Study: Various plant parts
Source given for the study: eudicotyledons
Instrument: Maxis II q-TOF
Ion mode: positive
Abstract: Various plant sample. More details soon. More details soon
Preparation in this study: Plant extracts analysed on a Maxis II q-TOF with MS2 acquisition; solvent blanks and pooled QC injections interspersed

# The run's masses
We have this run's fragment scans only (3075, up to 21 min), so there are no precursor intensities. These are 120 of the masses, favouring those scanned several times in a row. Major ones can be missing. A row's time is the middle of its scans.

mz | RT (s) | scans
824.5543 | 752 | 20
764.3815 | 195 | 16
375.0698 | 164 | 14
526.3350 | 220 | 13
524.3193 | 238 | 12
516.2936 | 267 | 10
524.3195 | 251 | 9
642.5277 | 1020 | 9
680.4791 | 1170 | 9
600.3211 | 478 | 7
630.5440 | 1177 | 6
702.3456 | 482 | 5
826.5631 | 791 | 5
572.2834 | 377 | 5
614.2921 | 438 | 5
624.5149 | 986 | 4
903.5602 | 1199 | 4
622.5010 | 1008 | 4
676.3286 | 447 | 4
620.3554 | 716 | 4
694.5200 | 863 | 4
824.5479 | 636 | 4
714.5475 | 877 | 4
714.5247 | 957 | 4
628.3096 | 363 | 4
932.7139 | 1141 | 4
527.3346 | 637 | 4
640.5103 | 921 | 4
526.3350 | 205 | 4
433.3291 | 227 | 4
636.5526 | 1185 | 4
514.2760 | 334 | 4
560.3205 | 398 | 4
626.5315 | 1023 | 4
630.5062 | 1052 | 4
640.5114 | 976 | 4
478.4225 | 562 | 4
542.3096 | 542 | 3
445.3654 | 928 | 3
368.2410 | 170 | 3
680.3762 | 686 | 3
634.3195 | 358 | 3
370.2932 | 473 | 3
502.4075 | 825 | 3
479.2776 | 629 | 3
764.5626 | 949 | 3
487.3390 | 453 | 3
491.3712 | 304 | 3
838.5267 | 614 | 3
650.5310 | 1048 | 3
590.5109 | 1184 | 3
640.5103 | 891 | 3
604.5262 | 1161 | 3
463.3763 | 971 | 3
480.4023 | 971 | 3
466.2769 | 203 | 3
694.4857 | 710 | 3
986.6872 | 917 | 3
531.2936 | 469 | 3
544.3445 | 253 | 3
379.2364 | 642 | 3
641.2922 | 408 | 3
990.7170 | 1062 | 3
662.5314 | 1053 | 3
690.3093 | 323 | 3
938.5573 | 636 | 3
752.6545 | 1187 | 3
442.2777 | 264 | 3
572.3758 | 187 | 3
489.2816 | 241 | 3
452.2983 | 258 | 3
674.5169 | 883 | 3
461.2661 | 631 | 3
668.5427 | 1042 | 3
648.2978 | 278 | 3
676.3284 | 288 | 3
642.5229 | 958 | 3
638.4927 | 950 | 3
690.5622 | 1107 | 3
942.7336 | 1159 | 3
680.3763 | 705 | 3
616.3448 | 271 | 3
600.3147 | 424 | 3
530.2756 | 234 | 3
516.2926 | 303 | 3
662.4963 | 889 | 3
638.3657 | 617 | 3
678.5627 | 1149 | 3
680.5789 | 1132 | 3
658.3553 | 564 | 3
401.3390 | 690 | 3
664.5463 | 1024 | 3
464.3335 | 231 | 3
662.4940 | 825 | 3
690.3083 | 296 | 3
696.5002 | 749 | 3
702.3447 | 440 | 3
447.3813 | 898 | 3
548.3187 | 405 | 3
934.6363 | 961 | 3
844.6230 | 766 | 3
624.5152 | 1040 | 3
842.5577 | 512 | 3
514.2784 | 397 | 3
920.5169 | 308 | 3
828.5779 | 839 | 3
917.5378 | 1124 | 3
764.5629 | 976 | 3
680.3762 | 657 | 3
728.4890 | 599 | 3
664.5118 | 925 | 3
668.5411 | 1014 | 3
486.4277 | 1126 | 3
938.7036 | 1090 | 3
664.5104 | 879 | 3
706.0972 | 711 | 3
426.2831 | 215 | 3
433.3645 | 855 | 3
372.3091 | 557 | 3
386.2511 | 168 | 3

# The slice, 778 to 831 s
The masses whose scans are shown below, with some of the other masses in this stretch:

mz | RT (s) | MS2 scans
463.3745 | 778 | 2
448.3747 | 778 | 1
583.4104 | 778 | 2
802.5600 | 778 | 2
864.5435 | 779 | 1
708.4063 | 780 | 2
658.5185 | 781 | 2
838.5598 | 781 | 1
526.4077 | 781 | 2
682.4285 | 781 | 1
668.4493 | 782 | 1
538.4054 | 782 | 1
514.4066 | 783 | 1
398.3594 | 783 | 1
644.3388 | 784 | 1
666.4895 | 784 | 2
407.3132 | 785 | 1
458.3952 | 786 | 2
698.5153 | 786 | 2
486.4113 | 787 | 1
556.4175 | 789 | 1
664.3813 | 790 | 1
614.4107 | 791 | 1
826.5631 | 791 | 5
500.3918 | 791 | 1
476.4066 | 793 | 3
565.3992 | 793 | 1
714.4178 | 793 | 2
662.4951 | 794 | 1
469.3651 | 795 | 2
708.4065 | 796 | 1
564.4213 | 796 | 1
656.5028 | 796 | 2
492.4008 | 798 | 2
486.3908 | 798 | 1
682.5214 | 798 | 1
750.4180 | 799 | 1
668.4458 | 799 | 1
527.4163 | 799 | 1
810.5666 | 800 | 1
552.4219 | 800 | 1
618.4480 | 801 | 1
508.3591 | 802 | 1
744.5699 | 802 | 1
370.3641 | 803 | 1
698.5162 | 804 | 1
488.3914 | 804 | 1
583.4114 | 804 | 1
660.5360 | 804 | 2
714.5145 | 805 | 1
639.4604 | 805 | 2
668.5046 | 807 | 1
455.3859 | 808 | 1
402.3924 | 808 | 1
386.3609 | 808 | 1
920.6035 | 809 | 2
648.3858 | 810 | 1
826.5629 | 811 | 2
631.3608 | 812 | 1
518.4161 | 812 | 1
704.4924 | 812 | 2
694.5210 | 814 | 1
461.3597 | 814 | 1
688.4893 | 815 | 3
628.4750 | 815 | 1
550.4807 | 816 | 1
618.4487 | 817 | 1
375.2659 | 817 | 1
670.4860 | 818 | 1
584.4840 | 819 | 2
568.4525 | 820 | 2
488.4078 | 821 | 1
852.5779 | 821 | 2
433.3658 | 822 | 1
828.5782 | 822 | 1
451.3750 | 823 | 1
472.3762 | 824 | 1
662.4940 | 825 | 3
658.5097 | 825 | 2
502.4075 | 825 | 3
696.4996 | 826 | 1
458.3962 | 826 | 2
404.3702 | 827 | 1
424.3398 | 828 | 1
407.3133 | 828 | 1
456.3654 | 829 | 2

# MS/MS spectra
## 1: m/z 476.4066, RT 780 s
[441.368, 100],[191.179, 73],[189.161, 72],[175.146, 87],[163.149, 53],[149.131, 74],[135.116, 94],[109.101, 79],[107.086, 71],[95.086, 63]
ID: Composition C30H54NO3+; not identified further. This scan alone may not settle the call.

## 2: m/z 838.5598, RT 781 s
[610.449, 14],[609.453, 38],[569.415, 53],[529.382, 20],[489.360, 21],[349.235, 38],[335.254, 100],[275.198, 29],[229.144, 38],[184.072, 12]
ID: No confident formula. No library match.

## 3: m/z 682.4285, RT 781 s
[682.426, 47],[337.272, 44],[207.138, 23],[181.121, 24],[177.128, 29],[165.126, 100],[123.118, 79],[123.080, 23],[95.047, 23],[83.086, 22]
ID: Fragments with one fitting formula: 83.086 C6H11+. No confident formula. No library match.

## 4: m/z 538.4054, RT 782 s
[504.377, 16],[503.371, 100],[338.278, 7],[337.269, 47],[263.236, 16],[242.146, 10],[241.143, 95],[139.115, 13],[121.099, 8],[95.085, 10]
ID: Ion formula probably C31H56NO6+.
Annotated peaks:
m/z 95.085 C7H11+
m/z 241.143 C13H21O4+
m/z 263.236 C18H31O+
m/z 503.371 C31H51O5+ loss of H2O + NH3

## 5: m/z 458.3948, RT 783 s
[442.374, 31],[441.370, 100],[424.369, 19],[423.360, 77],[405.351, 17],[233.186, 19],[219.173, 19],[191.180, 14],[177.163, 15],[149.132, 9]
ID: Likely formula C30H48O2 ([M+NH4]+, ion C30H52NO2+).
Annotated peaks:
m/z 149.132 C11H17+
m/z 177.163 C13H21+
m/z 191.180 C14H23+
m/z 219.173 C15H23O+
m/z 405.351 C30H45+ loss of 2 H2O + NH3
m/z 423.360 C30H47O+ loss of H2O + NH3
m/z 424.369 C30H48O+•
m/z 441.370 C30H49O2+ loss of NH3

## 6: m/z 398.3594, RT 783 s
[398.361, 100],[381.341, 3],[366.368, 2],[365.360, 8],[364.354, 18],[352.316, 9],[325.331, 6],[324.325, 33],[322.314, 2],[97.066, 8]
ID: Ion formula probably C22H49NNaO3+. This ion alone may not settle the call.
Annotated peaks:
m/z 324.325 C21H42NO+
m/z 352.316 C20H43NNaO2+ loss of C2H6O
m/z 398.361 precursor

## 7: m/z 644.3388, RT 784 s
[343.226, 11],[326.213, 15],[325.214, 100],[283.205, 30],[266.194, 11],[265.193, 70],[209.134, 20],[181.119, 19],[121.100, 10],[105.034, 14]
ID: Likely formula C35H46O10 ([M+NH4]+, ion C35H50NO10+).
Annotated peaks:
m/z 265.193 C20H25+
m/z 283.205 C20H27O+
m/z 325.214 C22H29O2+
m/z 343.226 C22H31O3+

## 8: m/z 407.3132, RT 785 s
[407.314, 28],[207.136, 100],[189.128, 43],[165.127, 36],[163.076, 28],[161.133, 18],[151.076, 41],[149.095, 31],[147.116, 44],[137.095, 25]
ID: Likely formula C25H42O4 ([M+H]+, ion C25H43O4+).
Annotated peaks:
m/z 137.095 C9H13O+
m/z 149.095 C10H13O+
m/z 163.076 C10H11O2+
m/z 165.127 C11H17O+
m/z 189.128 C13H17O+
m/z 207.136 C13H19O2+
m/z 407.314 precursor
Possible structures for C25H42O4 [M+H]+ (probability):
15% CCCCCCCCCCCC(=O)OC1CC(C)(C)C2(C=CC(C)=O)OC2(C)C1 (in silico)
85% none of these

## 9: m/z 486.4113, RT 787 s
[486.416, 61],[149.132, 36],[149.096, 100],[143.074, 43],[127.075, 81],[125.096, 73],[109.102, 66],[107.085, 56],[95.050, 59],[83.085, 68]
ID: Fragments with one fitting formula: 149.132 C11H17+, 107.085 C8H11+, 95.050 C6H7O+, 83.085 C6H11+. Ranked ion formulas (unconfirmed): C28H56NO5+ 0.38. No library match.

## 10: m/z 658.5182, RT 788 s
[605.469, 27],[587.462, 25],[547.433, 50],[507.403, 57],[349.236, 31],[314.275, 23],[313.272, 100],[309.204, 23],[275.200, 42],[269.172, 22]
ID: No confident formula. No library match.

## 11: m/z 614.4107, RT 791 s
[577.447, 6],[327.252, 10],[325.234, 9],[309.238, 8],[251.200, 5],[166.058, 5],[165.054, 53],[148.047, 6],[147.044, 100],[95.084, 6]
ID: Ion formula probably C35H56N3O6+.
Annotated peaks:
m/z 147.044 C9H7O2+
m/z 165.054 C9H9O3+
m/z 251.200 C16H27O2+
m/z 309.238 C14H33N2O5+
m/z 325.234 C14H33N2O6+
m/z 327.252 C19H35O4+

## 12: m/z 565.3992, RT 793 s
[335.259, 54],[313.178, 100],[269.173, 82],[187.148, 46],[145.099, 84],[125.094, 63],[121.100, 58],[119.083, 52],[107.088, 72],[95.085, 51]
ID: Ion formula probably C40H53O2+. Some main peaks are unassigned, so the spectrum may be mixed.

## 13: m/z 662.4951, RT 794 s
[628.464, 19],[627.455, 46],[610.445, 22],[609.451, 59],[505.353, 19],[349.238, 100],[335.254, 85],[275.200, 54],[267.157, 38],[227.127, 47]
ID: Ion formula probably C39H68NO7+.
Annotated peaks:
m/z 227.127 C12H19O4+
m/z 275.200 C18H27O2+
m/z 349.238 C21H33O4+
m/z 505.353 C30H49O6+
m/z 609.451 C39H61O5+ loss of 2 H2O + NH3
m/z 610.445 C38H60NO5+

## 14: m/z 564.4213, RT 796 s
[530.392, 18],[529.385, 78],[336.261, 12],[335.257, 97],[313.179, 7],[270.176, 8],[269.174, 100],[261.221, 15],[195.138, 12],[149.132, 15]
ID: Ion formula probably C33H58NO6+.
Annotated peaks:
m/z 149.132 C11H17+
m/z 195.138 C12H19O2+
m/z 261.221 C18H29O+
m/z 269.174 C15H25O4+
m/z 335.257 C21H35O3+
m/z 529.385 C33H53O5+ loss of H2O + NH3

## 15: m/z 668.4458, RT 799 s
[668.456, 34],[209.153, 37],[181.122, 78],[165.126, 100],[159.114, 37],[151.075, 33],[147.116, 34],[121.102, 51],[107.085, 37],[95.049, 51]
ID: Fragments with one fitting formula: 107.085 C8H11+. No confident formula. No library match.

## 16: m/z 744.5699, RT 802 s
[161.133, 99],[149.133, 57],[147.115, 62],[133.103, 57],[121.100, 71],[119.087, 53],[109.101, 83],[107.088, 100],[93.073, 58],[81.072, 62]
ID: Fragments with one fitting formula: 109.101 C8H13+. No confident formula. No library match.

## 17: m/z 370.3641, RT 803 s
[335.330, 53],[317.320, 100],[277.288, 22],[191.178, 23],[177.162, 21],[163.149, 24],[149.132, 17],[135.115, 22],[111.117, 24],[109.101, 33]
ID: Ion formula probably C23H48NO2+.
Annotated peaks:
m/z 109.101 C8H13+
m/z 111.117 C8H15+
m/z 149.132 C11H17+
m/z 163.149 C12H19+
m/z 177.162 C13H21+
m/z 277.288 C20H37+
m/z 317.320 C23H41+ loss of 2 H2O + NH3
m/z 335.330 C23H43O+ loss of H2O + NH3

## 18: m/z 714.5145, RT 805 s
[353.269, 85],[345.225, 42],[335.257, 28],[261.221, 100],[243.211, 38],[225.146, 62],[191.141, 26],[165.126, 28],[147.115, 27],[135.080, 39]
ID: Fragments with one fitting formula: 135.080 C9H11O+. No confident formula. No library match.

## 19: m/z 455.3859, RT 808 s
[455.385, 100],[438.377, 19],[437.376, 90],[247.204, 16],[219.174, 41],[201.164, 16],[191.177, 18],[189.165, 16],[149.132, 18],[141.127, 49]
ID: Composition C31H51O2+; not identified further.
Annotated peaks:
m/z 141.127 C9H17O+
m/z 149.132 C11H17+
m/z 201.164 C15H21+
m/z 219.174 C15H23O+
m/z 247.204 C17H27O+
m/z 437.376 C31H49O+ loss of H2O
m/z 455.385 precursor

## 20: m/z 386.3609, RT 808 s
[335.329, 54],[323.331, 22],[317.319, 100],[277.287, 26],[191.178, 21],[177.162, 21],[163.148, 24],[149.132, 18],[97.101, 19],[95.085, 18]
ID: Ion formula probably C23H48NO3+.
Annotated peaks:
m/z 95.085 C7H11+
m/z 97.101 C7H13+
m/z 149.132 C11H17+
m/z 163.148 C12H19+
m/z 177.162 C13H21+
m/z 191.178 C14H23+
m/z 277.287 C20H37+
m/z 323.331 C22H43O+ loss of CH5NO2

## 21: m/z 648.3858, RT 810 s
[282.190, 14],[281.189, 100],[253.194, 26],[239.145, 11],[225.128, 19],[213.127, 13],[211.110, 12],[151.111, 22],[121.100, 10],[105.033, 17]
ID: Ranked ion formulas (unconfirmed): C39H54NO7+ 0.39. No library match.

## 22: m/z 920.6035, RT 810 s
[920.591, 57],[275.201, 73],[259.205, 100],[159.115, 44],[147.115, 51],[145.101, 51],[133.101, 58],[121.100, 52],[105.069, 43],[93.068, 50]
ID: Fragments with one fitting formula: 105.069 C8H9+. No confident formula. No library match.

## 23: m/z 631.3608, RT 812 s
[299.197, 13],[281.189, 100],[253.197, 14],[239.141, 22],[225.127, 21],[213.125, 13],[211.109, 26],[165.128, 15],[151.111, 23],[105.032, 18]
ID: Fragments with one fitting formula: 165.128 C11H17O+. No confident formula. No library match.

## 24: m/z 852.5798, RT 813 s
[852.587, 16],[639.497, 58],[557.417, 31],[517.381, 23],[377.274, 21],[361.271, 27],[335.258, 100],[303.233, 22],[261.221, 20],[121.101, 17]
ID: No confident formula. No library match.

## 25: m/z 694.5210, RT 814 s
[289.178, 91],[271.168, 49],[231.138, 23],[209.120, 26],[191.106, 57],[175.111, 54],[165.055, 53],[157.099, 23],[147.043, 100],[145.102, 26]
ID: No confident formula. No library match.

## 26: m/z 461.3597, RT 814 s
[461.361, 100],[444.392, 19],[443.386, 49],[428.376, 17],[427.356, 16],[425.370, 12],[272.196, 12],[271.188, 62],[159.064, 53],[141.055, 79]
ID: Ion formula probably C29H49O4+.
Annotated peaks:
m/z 141.055 C7H9O3+
m/z 159.064 C7H11O4+
m/z 271.188 C15H27O4+
m/z 461.361 precursor
Possible structures for C29H48O4 [M+H]+ (probability):
23% Lexacalcitol, C=C1C(=CC=C2CCCC3(C)C2CCC3C(C)OCCCC(O)(CC)CC)CC(O)CC1O
77% none of these

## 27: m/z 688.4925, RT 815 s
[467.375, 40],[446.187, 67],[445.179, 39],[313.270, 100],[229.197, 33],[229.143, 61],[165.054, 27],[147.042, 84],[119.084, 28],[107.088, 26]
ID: Ion formula probably C37H70NO10+. This scan alone may not settle the call.

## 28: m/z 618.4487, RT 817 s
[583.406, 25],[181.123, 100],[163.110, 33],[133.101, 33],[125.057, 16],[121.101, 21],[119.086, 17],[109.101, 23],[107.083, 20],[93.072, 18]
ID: Ion formula probably C40H60NO4+. This ion alone may not settle the call.

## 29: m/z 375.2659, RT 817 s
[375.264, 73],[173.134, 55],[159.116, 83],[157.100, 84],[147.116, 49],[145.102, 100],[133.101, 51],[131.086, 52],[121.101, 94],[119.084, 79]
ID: Ranked ion formulas (unconfirmed): C27H35O+ 0.66. Assuming C27H35O+: peaks explained: 157.100 C12H13+, 131.086 C10H11+. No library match.

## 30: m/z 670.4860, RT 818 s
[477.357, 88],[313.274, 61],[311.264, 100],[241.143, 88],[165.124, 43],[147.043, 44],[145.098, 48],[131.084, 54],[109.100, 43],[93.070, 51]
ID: Ion formula probably C37H68NO9+. This scan alone may not settle the call.
Annotated peaks:
m/z 93.070 C7H9+
m/z 131.084 C10H11+
m/z 147.043 C9H7O2+
m/z 241.143 C13H21O4+
m/z 313.274 C19H37O3+
m/z 477.357 C29H49O5+

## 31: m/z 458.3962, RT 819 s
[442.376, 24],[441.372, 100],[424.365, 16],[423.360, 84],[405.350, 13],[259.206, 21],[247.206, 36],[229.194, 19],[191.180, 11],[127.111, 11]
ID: Composition C30H52NO2+; not identified further.
Annotated peaks:
m/z 127.111 C8H15O+
m/z 191.180 C14H23+
m/z 229.194 C17H25+
m/z 247.206 C17H27O+
m/z 259.206 C18H27O+
m/z 405.350 C30H45+ loss of 2 H2O + NH3
m/z 423.360 C30H47O+ loss of H2O + NH3
m/z 441.372 C30H49O2+ loss of NH3

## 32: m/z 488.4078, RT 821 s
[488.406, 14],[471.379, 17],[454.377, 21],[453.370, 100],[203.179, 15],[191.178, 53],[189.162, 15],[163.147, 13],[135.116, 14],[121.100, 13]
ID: Likely formula C31H50O3 ([M+NH4]+, ion C31H54NO3+).
Annotated peaks:
m/z 163.147 C12H19+
m/z 189.162 C14H21+
m/z 191.178 C14H23+
m/z 203.179 C15H23+
m/z 453.370 C31H49O2+ loss of H2O + NH3
m/z 454.377 C31H50O2+•
m/z 488.406 precursor

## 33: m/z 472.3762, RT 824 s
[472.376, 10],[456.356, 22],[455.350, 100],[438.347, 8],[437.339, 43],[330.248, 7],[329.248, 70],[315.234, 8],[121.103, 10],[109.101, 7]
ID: Composition C30H50NO3+; not identified further.
Annotated peaks:
m/z 109.101 C8H13+
m/z 329.248 C22H33O2+
m/z 437.339 C30H45O2+ loss of H2O + NH3
m/z 455.350 C30H47O3+ loss of NH3
m/z 472.376 precursor

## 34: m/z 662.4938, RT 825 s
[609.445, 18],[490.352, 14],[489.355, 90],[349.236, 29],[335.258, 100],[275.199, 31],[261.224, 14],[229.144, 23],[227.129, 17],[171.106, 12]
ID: Ion formula probably C39H68NO7+.
Annotated peaks:
m/z 227.129 C15H17NO+•
m/z 229.144 C12H21O4+
m/z 275.199 C18H27O2+
m/z 335.258 C21H35O3+
m/z 349.236 C21H33O4+
m/z 489.355 C30H49O5+
m/z 490.352 C29H48NO5+

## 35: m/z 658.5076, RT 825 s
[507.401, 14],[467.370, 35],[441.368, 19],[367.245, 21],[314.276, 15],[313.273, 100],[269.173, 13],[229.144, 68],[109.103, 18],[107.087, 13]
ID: No confident formula. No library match.

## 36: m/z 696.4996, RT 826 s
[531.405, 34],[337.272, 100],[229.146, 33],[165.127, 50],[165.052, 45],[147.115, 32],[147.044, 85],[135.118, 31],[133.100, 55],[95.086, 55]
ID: Ion formula probably C39H70NO9+.
Annotated peaks:
m/z 95.086 C7H11+
m/z 147.044 C9H7O2+
m/z 165.127 C11H17O+
m/z 229.146 C15H19NO+•
m/z 337.272 C21H37O3+
m/z 531.405 C33H55O5+

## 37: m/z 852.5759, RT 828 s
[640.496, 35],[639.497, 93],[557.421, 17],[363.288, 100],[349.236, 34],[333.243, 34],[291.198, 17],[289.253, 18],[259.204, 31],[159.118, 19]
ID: No confident formula. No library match.

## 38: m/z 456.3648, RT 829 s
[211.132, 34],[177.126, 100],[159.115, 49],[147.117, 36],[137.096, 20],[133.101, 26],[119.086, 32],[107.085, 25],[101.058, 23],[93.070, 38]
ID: Ion formula probably C26H50NO5+. The call may need more than this one scan.
Annotated peaks:
m/z 93.070 C7H9+
m/z 101.058 C5H9O2+
m/z 107.085 C8H11+
m/z 119.086 C9H11+
m/z 137.096 C9H13O+
m/z 211.132 C12H19O3+

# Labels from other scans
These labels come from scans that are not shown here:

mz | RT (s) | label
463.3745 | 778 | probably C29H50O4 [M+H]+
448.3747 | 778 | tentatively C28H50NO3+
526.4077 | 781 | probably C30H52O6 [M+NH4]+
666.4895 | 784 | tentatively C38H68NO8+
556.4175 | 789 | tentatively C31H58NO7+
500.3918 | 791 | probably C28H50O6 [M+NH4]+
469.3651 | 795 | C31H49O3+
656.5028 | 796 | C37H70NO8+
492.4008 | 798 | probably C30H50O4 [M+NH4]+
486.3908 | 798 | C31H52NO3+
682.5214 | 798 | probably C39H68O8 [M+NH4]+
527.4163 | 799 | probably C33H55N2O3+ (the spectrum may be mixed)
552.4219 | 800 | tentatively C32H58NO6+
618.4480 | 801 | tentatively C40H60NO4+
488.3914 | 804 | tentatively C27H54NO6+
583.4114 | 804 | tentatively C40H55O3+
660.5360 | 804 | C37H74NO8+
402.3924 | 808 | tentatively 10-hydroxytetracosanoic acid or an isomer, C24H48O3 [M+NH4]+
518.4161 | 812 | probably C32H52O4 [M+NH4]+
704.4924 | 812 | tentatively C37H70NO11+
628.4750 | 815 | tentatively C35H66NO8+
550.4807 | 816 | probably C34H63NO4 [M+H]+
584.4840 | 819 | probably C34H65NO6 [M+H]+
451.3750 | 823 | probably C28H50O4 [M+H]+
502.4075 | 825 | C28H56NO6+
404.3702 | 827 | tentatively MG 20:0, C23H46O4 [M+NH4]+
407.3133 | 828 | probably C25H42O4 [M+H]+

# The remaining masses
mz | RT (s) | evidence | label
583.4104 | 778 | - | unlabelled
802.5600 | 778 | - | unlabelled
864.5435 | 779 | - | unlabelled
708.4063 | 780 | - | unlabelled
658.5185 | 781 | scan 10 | unlabelled
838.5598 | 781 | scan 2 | unlabelled
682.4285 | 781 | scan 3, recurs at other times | unlabelled (perhaps background, or a peak's tail)
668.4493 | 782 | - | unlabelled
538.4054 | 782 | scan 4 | tentatively C31H56NO6+
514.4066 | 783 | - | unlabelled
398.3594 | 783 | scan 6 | tentatively C22H49NNaO3+
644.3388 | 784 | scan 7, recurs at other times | probably C35H46O10 [M+NH4]+ (perhaps background, or a peak's tail)
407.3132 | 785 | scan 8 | probably C25H42O4 [M+H]+
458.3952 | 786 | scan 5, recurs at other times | probably C30H48O2 [M+NH4]+ (perhaps background, or a peak's tail)
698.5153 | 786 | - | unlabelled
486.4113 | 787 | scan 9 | unlabelled
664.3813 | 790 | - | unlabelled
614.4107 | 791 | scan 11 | tentatively C35H56N3O6+
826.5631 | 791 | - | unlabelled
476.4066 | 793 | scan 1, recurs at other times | probably C30H54NO3+ (perhaps background, or a peak's tail)
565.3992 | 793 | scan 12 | tentatively C40H53O2+ (the spectrum may be mixed)
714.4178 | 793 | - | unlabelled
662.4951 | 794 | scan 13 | tentatively C39H68NO7+
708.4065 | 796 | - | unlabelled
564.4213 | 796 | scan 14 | tentatively C33H58NO6+
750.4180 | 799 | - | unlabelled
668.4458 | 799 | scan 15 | unlabelled
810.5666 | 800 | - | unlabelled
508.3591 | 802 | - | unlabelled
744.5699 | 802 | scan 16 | unlabelled
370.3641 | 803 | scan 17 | tentatively C23H48NO2+
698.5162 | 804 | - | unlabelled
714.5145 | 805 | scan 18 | unlabelled
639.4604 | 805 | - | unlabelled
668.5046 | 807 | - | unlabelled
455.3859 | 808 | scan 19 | C31H51O2+
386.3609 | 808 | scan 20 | tentatively C23H48NO3+
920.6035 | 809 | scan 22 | unlabelled
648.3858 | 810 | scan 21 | unlabelled
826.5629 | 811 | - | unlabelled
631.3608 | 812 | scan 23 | unlabelled
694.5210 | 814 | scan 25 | unlabelled
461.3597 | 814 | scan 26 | tentatively C29H49O4+
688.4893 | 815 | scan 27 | tentatively C37H70NO10+
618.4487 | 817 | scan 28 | tentatively C40H60NO4+
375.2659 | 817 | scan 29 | unlabelled
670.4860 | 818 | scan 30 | tentatively C37H68NO9+
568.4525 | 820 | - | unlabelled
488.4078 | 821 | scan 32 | probably C31H50O3 [M+NH4]+
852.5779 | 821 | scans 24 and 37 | unlabelled
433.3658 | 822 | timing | probably [M+H-H2O]+ of the molecule that gives 451.3750 (C28H50O4)
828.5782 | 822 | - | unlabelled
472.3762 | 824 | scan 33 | C30H50NO3+
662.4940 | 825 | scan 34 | tentatively C39H68NO7+
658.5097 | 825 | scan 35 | unlabelled
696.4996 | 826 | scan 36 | tentatively C39H70NO9+
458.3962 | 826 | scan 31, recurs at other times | C30H52NO2+ (perhaps background, or a peak's tail)
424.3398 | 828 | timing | probably [M+NH4]+ of the molecule that gives 407.3133 (C25H42O4)
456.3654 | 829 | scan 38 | tentatively C26H50NO5+

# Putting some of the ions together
- At 823 s, 2 masses probably come from one molecule, C28H50O4: 451.3750 [M+H]+ and 433.3658 [M+H-H2O]+.
- At 828 s, 2 masses probably come from one molecule, C25H42O4: 407.3133 [M+H]+ and 424.3398 [M+NH4]+.